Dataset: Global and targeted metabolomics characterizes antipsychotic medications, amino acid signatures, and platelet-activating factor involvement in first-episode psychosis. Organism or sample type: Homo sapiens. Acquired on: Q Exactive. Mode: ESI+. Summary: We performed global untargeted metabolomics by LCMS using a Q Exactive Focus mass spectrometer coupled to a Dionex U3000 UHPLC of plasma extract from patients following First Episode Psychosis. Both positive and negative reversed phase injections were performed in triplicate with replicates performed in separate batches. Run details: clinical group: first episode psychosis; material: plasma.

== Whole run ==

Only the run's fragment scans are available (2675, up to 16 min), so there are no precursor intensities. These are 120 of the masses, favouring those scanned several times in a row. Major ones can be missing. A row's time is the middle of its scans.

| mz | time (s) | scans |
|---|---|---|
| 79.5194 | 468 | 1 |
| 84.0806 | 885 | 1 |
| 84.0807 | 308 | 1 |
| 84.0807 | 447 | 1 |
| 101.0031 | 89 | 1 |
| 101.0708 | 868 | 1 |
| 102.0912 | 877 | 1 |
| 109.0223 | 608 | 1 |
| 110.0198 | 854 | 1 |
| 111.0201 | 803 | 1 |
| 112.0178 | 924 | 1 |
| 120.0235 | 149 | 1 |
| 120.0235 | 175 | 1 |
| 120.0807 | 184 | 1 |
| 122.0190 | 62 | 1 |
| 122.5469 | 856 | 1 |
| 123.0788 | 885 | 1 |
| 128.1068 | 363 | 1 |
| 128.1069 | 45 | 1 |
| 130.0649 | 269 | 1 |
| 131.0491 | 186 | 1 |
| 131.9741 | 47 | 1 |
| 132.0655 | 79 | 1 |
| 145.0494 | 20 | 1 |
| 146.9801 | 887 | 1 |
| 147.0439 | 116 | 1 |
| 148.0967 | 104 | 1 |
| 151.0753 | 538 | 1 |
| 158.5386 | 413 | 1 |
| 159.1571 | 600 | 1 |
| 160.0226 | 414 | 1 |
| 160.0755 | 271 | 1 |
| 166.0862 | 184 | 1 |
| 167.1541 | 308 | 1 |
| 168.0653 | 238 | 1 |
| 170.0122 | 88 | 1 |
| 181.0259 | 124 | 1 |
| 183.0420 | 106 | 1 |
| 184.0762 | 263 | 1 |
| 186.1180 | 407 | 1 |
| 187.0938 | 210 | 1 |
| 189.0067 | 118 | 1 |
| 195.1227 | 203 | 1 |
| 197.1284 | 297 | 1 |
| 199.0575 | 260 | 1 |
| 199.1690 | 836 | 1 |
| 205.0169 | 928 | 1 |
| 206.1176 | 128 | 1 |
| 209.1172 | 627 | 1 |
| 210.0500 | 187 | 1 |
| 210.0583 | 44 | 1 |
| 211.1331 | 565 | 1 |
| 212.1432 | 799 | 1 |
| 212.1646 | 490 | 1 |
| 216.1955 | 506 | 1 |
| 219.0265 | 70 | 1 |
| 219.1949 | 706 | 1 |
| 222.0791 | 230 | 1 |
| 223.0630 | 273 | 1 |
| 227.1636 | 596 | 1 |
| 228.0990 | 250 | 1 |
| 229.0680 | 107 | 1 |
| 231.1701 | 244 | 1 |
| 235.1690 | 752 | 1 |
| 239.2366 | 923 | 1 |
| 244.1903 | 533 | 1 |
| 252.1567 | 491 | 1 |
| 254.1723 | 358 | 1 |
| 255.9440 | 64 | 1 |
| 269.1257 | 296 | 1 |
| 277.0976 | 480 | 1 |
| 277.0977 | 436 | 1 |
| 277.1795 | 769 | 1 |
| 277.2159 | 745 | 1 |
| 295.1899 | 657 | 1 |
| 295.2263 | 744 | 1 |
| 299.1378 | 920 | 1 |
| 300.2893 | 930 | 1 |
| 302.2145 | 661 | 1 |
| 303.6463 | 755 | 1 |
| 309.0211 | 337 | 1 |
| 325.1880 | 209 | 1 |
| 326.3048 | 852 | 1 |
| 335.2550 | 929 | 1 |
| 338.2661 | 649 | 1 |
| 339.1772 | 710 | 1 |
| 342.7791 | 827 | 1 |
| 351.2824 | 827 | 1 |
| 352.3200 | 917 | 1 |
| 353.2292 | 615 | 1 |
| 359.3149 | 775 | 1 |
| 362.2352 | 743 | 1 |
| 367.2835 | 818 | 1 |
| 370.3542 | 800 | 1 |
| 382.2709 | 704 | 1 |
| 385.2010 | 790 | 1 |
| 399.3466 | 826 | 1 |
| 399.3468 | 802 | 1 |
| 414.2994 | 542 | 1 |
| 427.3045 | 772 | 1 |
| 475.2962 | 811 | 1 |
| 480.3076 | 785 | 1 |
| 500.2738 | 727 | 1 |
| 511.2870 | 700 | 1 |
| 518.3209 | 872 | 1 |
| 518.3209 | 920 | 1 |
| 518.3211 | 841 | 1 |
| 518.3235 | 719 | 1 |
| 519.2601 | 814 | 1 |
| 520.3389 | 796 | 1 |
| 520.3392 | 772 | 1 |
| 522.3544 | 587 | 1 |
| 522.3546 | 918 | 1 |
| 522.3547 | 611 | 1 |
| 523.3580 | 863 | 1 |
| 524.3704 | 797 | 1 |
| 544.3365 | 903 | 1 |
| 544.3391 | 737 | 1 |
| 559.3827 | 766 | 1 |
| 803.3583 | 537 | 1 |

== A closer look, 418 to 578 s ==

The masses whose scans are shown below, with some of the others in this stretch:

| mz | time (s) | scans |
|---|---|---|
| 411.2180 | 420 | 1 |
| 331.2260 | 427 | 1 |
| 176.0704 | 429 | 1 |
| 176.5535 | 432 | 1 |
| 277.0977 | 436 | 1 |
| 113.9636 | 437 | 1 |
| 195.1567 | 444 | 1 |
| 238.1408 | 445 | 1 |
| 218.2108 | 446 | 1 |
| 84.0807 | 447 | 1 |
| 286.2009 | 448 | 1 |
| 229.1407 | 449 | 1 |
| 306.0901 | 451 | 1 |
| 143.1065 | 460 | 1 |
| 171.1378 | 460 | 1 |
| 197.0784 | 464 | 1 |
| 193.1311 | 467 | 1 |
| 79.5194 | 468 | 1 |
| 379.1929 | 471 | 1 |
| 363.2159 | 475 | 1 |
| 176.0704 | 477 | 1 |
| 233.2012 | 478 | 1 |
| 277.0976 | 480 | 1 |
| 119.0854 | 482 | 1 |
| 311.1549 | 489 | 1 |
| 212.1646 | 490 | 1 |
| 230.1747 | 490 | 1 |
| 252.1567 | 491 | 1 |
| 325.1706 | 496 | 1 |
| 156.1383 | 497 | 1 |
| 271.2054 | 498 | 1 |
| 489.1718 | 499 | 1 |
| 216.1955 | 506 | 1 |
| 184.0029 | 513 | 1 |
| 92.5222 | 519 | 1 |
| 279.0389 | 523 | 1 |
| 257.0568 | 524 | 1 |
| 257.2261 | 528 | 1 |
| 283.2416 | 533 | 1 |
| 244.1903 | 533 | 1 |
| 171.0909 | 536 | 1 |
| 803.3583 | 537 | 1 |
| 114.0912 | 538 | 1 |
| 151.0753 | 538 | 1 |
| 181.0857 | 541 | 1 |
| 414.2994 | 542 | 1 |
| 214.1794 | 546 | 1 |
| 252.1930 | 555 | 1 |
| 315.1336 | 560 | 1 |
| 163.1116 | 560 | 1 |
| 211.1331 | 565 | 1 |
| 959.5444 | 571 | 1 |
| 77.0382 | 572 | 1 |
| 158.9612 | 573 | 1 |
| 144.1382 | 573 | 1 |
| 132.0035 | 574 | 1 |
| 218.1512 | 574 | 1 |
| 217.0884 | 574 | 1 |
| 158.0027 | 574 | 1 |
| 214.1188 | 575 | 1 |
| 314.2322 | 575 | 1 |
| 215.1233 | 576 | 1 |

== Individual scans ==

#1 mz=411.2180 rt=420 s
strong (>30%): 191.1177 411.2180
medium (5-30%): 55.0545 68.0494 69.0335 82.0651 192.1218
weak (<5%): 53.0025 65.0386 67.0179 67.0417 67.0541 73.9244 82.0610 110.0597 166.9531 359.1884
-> [M+H]+ of C23H27FN4O2. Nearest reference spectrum Risperidone, Cc1nc2n(c(=O)c1CCN1CCC(c3noc4cc(F)ccc34)CC1)CCCC2; the fit is partial, so an isomer is as likely.
Peak formulas, by exact mass: 55.0545 C4H7+; 65.0386 C5H5+; 67.0541 C5H7+; 68.0494 C4H6N+; 69.0335 C4H5O+; 82.0651 C5H8N+; 110.0597 C6H8NO+; 191.1177 C11H15N2O+; 411.2180 precursor

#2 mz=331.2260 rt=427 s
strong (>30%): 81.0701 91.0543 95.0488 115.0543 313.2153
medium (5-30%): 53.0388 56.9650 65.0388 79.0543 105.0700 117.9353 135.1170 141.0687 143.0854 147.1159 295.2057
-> The ion is C21H31O3+. (p = 1.00).
Peak formulas, by exact mass: 53.0388 C4H5+; 65.0388 C5H5+; 79.0543 C6H7+; 81.0701 C6H9+; 91.0543 C7H7+; 95.0488 C6H7O+; 105.0700 C8H9+; 115.0543 C9H7+; 135.1170 C10H15+; 143.0854 C11H11+; 147.1159 C11H15+; 295.2057 C21H27O+ loss of 2 H2O; 313.2153 C21H29O2+ loss of H2O

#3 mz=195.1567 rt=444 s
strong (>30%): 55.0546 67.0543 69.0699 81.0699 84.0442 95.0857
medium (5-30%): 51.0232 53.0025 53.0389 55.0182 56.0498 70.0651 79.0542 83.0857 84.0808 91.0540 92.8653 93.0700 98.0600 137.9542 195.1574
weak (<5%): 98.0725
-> Tentative composition C12H20NO+. What was isolated is the M+1 isotope of that ion. (p = 0.57)

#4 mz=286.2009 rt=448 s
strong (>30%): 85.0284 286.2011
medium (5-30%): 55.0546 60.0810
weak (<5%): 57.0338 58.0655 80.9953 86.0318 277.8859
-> The ion is C15H28NO4+. (p = 1.00).
Peak formulas, by exact mass: 55.0546 C4H7+; 60.0810 C3H10N+; 85.0284 C4H5O2+; 286.2011 precursor

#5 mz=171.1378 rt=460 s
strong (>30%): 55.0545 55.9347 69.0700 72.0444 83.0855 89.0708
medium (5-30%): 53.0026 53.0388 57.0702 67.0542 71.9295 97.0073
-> Ion C10H19O2+, likely [M+H]+ of C10H18O2; structure open. (p = 0.92).
Peak formulas, by exact mass: 53.0026 C3HO+; 53.0388 C4H5+; 55.0545 C4H7+; 57.0702 C4H9+; 67.0542 C5H7+; 69.0700 C5H9+; 83.0855 C6H11+ loss of C4H8O2
Candidates for C10H18O2 [M+H]+, with the chance of each: non-8-enyl formate, C=CCCCCCCCOC=O: 0.06; 2,6-dimethylhept-5-enyl formate, CC(C)=CCCC(C)COC=O: 0.06; none of these: 0.88

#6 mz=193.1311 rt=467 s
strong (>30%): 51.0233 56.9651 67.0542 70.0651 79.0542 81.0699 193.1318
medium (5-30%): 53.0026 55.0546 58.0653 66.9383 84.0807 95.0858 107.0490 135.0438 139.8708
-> Ion C9H18N2NaO+, likely [M+Na]+ of C9H18N2O; structure open. Another ion of the same compound would help confirm this. (p = 0.85).
Peak formulas, by exact mass: 51.0233 C4H3+; 53.0026 C3HO+; 55.0546 C4H7+; 58.0653 C3H8N+; 67.0542 C5H7+; 70.0651 C4H8N+; 79.0542 C6H7+; 81.0699 C6H9+; 84.0807 C5H10N+; 95.0858 C7H11+ loss of C2H7N2NaO; 193.1318 precursor

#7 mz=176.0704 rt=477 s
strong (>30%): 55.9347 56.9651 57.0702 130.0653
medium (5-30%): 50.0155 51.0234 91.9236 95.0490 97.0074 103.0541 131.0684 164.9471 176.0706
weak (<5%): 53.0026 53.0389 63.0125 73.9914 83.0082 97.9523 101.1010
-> Ion C10H10NO2+, likely [M+H]+ of C10H9NO2; structure open. (p = 0.98).
Peak formulas, by exact mass: 50.0155 C4H2+•; 51.0234 C4H3+; 53.0026 C3HO+; 53.0389 C4H5+; 95.0490 C6H7O+ loss of C4H3NO; 103.0541 C8H7+ loss of C2H3NO2; 130.0653 C9H8N+ loss of CH2O2; 176.0706 precursor
Candidates for C10H9NO2 [M+H]+, with the chance of each: Indole-3-acetic acid, O=C(O)Cc1c[nH]c2ccccc12: 0.39; none of these: 0.61

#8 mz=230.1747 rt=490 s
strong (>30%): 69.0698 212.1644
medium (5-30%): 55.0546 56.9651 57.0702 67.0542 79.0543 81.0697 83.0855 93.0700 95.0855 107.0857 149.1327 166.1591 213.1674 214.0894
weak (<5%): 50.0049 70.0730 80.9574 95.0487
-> Ion C12H24NO3+, likely [M+H]+ of C12H23NO3; structure open. (p = 0.94).
Peak formulas, by exact mass: 55.0546 C4H7+; 57.0702 C4H9+; 67.0542 C5H7+; 69.0698 C5H9+; 79.0543 C6H7+; 81.0697 C6H9+; 83.0855 C6H11+; 93.0700 C7H9+; 95.0487 C6H7O+; 95.0855 C7H11+; 107.0857 C8H11+; 149.1327 C11H17+; 166.1591 C11H20N+ loss of CH2O2 + H2O; 212.1644 C12H22NO2+ loss of H2O

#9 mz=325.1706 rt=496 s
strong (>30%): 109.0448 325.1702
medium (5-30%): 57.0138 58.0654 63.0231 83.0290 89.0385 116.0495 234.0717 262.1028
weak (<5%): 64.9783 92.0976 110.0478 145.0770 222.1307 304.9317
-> [M+H]+ of C20H21FN2O. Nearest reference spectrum Citalopram, CN(C)CCCC1(c2ccc(F)cc2)OCc2cc(C#N)ccc21; the fit is partial, so an isomer is as likely.
Peak formulas, by exact mass: 83.0290 C5H4F+; 89.0385 C7H5+; 109.0448 C7H6F+; 116.0495 C8H6N+; 262.1028 C18H13FN+; 325.1702 precursor

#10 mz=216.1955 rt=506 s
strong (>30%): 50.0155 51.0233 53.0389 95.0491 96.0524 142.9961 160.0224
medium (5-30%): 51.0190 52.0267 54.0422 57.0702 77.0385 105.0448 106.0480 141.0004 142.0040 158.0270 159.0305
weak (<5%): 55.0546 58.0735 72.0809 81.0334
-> The ion is C12H26NO2+. Another ion of the same compound would help confirm this. (p = 0.97).
Peak formulas, by exact mass: 50.0155 C4H2+•; 51.0233 C4H3+; 53.0389 C4H5+; 57.0702 C4H9+; 77.0385 C6H5+; 95.0491 C6H7O+

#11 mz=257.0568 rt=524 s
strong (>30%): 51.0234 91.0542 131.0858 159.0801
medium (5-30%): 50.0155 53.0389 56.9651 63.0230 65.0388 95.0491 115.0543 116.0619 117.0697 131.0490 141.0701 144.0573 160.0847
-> Precursor loses H3PO4 to 159.0801. Ranked ion formulas (unconfirmed): C11H14O5P+, score 0.80. The first would be C11H13O5P as [M+H]+. Assuming C11H14O5P+: assigned product ions: 159.0801 C11H11O+, 141.0701 C11H9+, 131.0858 C10H11+, 131.0490 C9H7O+, 117.0697 C9H9+, 115.0543 C9H7+, 95.0491 C6H7O+, 91.0542 C7H7+, 65.0388 C5H5+, 63.0230 C5H3+, 53.0389 C4H5+, 51.0234 C4H3+.

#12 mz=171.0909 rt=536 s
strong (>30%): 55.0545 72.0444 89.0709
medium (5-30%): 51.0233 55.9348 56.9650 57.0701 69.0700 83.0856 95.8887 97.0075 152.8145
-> By mass alone: 69.0700 C5H9+, 55.0545 C4H7+, 51.0233 C4H3+.

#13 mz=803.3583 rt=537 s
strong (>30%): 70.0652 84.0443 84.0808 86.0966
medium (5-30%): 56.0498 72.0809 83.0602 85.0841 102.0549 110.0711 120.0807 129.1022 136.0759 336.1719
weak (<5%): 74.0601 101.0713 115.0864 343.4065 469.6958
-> By mass alone: 136.0759 C8H10NO+, 129.1022 C6H13N2O+, 120.0807 C8H10N+, 110.0711 C5H8N3+, 102.0549 C4H8NO2+, 86.0966 C5H12N+, 84.0808 C5H10N+, 84.0443 C4H6NO+, 83.0602 C4H7N2+, 72.0809 C4H10N+, 70.0652 C4H8N+, 56.0498 C3H6N+.

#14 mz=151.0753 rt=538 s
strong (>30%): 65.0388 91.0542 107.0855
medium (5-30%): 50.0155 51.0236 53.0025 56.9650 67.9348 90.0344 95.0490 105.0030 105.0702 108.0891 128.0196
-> The ion is C9H11O2+. (p = 1.00).
Peak formulas, by exact mass: 50.0155 C4H2+•; 51.0236 C4H3+; 53.0025 C3HO+ loss of C6H10O; 65.0388 C5H5+ loss of C4H6O2; 91.0542 C7H7+ loss of C2H4O2; 95.0490 C6H7O+ loss of C3H4O; 105.0702 C8H9+ loss of CH2O2; 107.0855 C8H11+ loss of CO2

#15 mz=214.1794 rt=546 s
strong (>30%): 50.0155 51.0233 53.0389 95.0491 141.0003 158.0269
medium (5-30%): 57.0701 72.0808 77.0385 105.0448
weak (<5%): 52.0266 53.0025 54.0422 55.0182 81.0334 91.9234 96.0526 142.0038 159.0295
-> By mass alone: 72.0808 C4H10N+, 57.0701 C4H9+, 53.0389 C4H5+.

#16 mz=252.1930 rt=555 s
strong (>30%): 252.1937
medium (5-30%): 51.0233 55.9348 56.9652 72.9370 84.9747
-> The ion is C13H27NNaO2+. Another ion of the same compound would help confirm this.

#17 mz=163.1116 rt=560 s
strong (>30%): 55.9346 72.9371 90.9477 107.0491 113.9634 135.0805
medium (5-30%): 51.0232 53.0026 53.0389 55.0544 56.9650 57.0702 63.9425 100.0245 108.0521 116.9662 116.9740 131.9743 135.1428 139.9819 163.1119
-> Tentative composition C11H15O+. Much of the strong signal is not assigned to this ion.

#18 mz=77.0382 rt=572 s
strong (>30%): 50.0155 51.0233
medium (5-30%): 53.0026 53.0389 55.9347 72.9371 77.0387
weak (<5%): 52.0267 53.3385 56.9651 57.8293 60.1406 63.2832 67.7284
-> Tentative composition C6H5+. (p = 0.67).
Peak formulas, by exact mass: 50.0155 C4H2+•; 51.0233 C4H3+ loss of C2H2; 77.0387 precursor

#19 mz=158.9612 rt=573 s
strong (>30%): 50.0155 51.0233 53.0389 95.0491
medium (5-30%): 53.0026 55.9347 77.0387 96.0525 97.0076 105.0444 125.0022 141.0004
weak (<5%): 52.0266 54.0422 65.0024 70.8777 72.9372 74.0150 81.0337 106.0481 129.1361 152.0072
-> Unassigned.

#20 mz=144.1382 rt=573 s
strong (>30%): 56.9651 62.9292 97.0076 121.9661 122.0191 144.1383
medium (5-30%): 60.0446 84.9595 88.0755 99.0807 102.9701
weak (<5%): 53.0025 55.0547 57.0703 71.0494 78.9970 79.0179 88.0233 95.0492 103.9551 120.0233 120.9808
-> Ion C8H18NO+, likely [M+H]+ of C8H17NO; structure open. Much of the strong signal is not assigned to this ion.

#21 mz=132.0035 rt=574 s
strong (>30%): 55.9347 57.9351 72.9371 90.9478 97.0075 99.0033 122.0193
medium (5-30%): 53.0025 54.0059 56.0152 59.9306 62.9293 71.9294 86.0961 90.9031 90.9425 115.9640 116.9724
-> Likely inorganic or metal-containing ion. A better scan would help confirm this. (p = 0.78)

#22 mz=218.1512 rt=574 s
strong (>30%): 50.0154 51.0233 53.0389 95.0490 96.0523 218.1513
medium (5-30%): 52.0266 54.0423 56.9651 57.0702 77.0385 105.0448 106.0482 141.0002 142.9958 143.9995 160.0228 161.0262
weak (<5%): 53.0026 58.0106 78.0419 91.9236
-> Ion C12H21NNaO+, likely [M+Na]+ of C12H21NO; structure open. Another ion of the same compound would help confirm this. (p = 0.70).
Peak formulas, by exact mass: 50.0154 C4H2+•; 51.0233 C4H3+; 53.0026 C3HO+; 53.0389 C4H5+; 57.0702 C4H9+; 77.0385 C6H5+; 95.0490 C6H7O+; 218.1513 precursor

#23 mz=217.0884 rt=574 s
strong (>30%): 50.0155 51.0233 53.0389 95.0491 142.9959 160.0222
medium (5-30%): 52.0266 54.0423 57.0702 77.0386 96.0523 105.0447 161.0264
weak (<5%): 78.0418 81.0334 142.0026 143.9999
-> By mass alone: 95.0491 C6H7O+, 57.0702 C4H9+, 53.0389 C4H5+, 51.0233 C4H3+.

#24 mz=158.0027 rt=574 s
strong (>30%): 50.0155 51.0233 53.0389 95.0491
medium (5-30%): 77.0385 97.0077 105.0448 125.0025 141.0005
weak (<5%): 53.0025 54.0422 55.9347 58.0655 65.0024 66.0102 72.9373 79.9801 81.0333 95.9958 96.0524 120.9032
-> Not annotated.

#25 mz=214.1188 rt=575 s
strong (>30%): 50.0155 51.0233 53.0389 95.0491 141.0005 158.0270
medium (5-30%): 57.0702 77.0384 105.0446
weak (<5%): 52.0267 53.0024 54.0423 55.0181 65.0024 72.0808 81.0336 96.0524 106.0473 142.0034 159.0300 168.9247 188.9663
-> Tentative composition C12H17NNaO+. Another ion of the same compound would help confirm this. (p = 0.62).
Peak formulas, by exact mass: 50.0155 C4H2+•; 51.0233 C4H3+; 53.0389 C4H5+; 57.0702 C4H9+; 77.0384 C6H5+; 95.0491 C6H7O+

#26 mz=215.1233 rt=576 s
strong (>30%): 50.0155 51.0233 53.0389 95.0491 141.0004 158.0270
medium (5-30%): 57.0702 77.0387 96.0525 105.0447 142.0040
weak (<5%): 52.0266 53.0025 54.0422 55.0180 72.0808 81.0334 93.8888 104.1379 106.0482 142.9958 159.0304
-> By mass alone: 57.0702 C4H9+, 53.0389 C4H5+, 51.0233 C4H3+.

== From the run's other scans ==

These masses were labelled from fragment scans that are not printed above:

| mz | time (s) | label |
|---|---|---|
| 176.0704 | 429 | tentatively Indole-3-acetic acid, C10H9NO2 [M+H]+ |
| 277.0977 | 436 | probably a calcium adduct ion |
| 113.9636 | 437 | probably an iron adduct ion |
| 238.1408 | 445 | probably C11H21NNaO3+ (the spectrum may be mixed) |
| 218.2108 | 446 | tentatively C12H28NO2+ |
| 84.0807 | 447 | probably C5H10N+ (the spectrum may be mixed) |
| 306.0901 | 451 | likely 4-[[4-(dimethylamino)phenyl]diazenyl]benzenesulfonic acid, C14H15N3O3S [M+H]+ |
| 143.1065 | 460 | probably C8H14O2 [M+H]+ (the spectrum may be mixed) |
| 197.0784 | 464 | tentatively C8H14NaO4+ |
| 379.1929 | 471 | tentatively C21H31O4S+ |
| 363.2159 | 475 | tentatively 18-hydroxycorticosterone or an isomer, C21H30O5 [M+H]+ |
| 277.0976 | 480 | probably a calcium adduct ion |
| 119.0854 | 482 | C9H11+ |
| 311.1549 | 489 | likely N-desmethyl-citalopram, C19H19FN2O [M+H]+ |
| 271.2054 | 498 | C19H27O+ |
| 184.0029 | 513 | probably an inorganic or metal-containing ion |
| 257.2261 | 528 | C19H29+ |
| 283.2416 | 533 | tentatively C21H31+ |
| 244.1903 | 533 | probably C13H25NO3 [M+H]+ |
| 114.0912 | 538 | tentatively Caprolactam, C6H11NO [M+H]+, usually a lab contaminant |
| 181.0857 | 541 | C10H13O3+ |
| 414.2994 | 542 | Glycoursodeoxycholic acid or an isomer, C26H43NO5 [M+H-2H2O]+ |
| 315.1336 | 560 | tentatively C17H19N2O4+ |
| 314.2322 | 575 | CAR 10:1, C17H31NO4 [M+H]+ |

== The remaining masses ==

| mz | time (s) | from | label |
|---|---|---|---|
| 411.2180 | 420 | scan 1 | tentatively Risperidone or an isomer, C23H27FN4O2 [M+H]+ |
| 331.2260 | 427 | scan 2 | C21H31O3+ |
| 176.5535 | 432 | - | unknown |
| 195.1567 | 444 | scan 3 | perhaps an isotope peak of C12H20NO+ |
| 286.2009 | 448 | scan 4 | C15H28NO4+ |
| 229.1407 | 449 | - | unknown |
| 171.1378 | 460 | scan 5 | probably C10H18O2 [M+H]+ |
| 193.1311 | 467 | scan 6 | probably C9H18N2O [M+Na]+ |
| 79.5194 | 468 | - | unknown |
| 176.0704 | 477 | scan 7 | probably C10H9NO2 [M+H]+ |
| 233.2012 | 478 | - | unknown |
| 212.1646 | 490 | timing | probably [M+H-H2O]+ of the molecule that gives 230.1747 (C12H23NO3) |
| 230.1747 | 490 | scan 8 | probably C12H23NO3 [M+H]+ |
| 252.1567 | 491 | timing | probably [M+Na]+ of the molecule that gives 230.1747 (C12H23NO3) |
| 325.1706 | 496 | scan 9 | tentatively Citalopram or an isomer, C20H21FN2O [M+H]+ |
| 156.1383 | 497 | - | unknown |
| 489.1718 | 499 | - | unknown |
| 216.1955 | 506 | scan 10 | probably C12H26NO2+ |
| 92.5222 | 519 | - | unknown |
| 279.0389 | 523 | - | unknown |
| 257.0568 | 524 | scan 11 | unknown |
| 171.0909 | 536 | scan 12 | unknown |
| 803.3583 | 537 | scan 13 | unknown |
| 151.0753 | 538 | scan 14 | C9H11O2+ |
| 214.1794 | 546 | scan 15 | unknown |
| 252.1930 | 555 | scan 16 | probably C13H27NNaO2+ |
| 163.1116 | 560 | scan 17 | tentatively C11H15O+ (the spectrum may be mixed) |
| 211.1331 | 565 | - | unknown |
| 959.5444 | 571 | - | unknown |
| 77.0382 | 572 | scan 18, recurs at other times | tentatively C6H5+ (perhaps background, or a peak's tail) |
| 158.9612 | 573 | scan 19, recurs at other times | unknown (perhaps background, or a peak's tail) |
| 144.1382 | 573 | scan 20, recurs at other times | probably C8H17NO [M+H]+ (the spectrum may be mixed) (perhaps background, or a peak's tail) |
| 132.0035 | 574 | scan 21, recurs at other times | probably an inorganic or metal-containing ion (perhaps background, or a peak's tail) |
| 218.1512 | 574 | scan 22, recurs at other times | probably C12H21NO [M+Na]+ (perhaps background, or a peak's tail) |
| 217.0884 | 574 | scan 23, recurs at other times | unknown (perhaps background, or a peak's tail) |
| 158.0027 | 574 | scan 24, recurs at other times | unknown (perhaps background, or a peak's tail) |
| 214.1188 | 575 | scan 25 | tentatively C12H17NNaO+ |
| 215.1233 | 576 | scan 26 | unknown |

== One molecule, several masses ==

- At 490 s, 3 masses probably come from one molecule, C12H23NO3: 230.1747 [M+H]+, 252.1567 [M+Na]+ and 212.1646 [M+H-H2O]+.